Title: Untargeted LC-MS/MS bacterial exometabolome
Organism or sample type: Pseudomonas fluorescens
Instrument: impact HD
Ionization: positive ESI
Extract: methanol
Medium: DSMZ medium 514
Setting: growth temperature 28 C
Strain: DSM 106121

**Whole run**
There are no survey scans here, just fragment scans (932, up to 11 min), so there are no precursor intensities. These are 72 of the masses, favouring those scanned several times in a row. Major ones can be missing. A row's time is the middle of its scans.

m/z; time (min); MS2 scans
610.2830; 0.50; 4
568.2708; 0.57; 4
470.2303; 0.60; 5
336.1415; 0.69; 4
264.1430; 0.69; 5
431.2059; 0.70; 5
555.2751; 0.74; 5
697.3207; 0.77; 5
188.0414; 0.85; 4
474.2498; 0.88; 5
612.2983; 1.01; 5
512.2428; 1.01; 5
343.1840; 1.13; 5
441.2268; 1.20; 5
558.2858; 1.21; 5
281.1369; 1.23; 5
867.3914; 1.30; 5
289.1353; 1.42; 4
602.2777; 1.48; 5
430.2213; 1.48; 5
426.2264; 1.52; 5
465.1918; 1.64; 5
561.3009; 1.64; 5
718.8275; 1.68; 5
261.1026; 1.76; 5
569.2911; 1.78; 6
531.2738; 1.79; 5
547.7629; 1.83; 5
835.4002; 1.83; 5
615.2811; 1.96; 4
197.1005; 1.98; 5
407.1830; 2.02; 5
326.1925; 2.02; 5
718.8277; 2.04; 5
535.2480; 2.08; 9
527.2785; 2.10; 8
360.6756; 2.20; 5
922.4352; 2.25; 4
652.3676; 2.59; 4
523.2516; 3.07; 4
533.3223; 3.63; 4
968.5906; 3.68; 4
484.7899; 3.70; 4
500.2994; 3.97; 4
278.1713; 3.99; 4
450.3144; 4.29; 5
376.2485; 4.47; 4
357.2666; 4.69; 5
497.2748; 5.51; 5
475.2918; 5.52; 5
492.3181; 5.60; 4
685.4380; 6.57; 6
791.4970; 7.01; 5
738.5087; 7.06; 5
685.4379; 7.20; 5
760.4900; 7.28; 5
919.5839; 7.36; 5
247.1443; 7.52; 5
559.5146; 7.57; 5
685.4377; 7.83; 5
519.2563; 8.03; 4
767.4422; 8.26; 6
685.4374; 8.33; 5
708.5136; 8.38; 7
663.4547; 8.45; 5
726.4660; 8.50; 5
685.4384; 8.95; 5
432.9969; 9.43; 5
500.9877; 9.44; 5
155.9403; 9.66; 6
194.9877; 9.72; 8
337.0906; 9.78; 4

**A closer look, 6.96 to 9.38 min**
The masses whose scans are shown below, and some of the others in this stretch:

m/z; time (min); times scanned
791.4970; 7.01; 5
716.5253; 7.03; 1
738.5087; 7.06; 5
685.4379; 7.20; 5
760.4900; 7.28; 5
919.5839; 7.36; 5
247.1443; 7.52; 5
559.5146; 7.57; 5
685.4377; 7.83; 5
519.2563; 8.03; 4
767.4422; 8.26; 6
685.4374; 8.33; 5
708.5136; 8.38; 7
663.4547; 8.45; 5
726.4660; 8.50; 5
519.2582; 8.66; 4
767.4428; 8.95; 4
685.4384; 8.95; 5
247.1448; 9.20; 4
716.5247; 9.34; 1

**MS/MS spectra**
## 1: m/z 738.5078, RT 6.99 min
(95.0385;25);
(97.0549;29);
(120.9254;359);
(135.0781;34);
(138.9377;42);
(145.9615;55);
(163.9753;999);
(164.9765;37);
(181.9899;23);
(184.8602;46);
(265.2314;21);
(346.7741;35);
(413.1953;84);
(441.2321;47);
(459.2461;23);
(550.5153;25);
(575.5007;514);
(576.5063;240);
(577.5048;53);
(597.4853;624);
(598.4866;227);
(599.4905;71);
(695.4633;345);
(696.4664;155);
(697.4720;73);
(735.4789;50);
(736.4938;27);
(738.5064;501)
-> Neutral losses: C2H8NO4P to 597.4853. Likely the lipid PE 34:2 (C39H74NO8P, [M+Na]+). This ion alone may not settle the call. Estimated probability 0.77.

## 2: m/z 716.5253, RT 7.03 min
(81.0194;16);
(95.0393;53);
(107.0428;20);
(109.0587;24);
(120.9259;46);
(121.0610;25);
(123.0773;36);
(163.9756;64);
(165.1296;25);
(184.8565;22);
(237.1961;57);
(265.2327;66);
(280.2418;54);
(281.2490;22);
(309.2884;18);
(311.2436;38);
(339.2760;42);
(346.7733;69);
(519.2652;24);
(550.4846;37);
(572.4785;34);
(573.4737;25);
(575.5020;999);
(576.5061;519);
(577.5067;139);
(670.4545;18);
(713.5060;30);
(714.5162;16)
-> Elutes with scan 1, and together they fit one molecule, C39H74NO8P, as [M+Na]+ there and [M+H]+ here. PE 34:2, C39H74NO8P, [M+H]+; phosphatidylethanolamine by its class-specific fragments.

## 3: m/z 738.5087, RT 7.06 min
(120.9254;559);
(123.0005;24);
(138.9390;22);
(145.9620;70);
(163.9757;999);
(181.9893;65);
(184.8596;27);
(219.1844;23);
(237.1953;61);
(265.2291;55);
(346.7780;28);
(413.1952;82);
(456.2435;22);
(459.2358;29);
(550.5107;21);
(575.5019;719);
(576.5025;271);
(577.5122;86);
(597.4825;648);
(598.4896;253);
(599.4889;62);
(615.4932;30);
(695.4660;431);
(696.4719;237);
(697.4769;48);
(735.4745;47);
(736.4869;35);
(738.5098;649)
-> Likely the lipid PE 34:2 (C39H74NO8P, [M+Na]+). This ion alone may not settle the call. Estimated probability 0.77.

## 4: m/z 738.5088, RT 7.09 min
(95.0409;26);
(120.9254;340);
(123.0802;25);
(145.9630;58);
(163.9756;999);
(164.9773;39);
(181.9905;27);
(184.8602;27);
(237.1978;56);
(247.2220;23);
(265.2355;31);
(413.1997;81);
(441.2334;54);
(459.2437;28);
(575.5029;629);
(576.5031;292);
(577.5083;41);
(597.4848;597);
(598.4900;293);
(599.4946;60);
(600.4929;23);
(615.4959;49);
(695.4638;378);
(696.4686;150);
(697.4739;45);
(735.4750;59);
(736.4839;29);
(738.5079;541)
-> Neutral losses: C2H8NO4P to 597.4848. Likely the lipid PE 34:2 (C39H74NO8P, [M+Na]+). This ion alone may not settle the call. Estimated probability 0.77.

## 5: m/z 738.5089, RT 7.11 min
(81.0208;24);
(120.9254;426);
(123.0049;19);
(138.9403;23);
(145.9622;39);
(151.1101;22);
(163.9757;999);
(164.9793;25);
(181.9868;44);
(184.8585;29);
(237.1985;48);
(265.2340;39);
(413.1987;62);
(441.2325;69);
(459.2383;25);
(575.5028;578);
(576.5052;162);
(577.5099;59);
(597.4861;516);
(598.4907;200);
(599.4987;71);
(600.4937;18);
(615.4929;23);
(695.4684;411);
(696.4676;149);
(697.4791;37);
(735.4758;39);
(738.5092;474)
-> Neutral losses: C2H8NO4P to 597.4861. Tentatively the lipid PE 34:2 (C39H74NO8P, [M+Na]+). This ion alone may not settle the call. Estimated probability 0.62.

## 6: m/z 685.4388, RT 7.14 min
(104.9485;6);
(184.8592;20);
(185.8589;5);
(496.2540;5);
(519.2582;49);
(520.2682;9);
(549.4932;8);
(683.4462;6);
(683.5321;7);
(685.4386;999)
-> Best ion formula, uncertain: C42H63NaO4P+. This ion alone may not settle the call.

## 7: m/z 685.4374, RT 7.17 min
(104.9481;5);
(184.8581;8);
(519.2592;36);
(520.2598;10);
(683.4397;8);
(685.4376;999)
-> [M+Na]+ of C42H63O4P; best candidate, uncertain: Tris(2,4-di-tert-butylphenyl)phosphate, CC(C)(C)c1ccc(OP(=O)(Oc2ccc(C(C)(C)C)cc2C(C)(C)C)Oc2ccc(C(C)(C)C)cc2C(C)(C)C)c(C(C)(C)C)c1. This ion alone may not settle the call. Estimated probability 0.68.

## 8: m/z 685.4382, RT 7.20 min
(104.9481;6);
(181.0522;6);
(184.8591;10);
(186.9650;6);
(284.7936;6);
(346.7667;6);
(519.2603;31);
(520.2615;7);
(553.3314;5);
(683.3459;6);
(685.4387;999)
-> Best ion formula, uncertain: C42H63NaO4P+. This ion alone may not settle the call.

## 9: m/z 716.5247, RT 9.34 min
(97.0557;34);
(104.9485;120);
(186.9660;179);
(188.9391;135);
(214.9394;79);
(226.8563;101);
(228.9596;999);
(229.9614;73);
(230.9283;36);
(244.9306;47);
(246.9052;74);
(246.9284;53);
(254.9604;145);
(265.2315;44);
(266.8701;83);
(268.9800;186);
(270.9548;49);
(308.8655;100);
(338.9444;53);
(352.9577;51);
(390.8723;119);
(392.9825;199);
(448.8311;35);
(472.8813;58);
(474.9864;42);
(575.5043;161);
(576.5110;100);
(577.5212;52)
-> Neutral losses: C2H8NO4P to 575.5043. Best ion formula, uncertain: C39H75NO8P+. Some main peaks are unassigned, so the spectrum may be mixed.

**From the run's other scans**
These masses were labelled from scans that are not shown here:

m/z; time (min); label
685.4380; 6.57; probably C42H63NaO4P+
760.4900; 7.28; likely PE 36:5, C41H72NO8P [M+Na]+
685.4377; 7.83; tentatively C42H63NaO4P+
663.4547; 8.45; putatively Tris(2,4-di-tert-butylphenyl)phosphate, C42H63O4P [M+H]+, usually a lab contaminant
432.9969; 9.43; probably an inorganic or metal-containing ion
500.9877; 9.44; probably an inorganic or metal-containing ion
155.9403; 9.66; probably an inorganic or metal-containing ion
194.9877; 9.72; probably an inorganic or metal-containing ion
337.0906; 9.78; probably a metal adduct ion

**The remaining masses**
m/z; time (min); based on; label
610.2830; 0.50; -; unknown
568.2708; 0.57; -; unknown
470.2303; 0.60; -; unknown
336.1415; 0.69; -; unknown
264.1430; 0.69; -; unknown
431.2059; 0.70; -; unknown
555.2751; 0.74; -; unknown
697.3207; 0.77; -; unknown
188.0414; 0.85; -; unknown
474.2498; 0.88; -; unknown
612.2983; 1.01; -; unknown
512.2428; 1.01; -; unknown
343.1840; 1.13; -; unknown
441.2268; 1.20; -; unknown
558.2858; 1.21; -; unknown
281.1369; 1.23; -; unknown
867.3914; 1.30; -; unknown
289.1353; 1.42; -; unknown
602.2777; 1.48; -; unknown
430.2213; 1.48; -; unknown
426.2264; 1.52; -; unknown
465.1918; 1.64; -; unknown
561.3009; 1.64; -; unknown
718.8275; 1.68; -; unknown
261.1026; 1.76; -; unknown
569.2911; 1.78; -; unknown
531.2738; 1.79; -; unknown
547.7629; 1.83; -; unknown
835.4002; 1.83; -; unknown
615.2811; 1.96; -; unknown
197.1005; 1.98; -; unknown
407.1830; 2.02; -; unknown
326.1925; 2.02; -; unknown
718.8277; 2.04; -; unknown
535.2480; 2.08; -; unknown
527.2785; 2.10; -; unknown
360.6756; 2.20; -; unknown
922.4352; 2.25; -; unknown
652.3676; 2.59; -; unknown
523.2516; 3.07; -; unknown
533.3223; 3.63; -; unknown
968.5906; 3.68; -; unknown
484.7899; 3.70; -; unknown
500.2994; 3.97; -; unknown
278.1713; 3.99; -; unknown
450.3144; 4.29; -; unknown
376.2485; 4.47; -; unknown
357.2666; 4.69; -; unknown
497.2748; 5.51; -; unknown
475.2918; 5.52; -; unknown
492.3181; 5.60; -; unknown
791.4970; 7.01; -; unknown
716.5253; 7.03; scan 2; PE 34:2, C39H74NO8P [M+H]+
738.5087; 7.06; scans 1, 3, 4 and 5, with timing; probably [M+Na]+ of the molecule that gives 716.5253 (PE 34:2)
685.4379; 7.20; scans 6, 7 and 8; tentatively Tris(2,4-di-tert-butylphenyl)phosphate, C42H63O4P [M+Na]+, usually a lab contaminant
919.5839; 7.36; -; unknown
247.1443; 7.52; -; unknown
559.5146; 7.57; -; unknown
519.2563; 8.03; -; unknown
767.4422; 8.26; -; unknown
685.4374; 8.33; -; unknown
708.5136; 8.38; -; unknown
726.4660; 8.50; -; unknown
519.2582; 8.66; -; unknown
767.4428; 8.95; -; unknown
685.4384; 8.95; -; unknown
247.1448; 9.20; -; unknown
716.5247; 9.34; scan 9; tentatively C39H75NO8P+ (the spectrum may be mixed)

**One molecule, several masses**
- At 7.03 min, 2 masses probably come from one molecule, PE 34:2 (C39H74NO8P): 716.5253 [M+H]+ and 738.5087 [M+Na]+.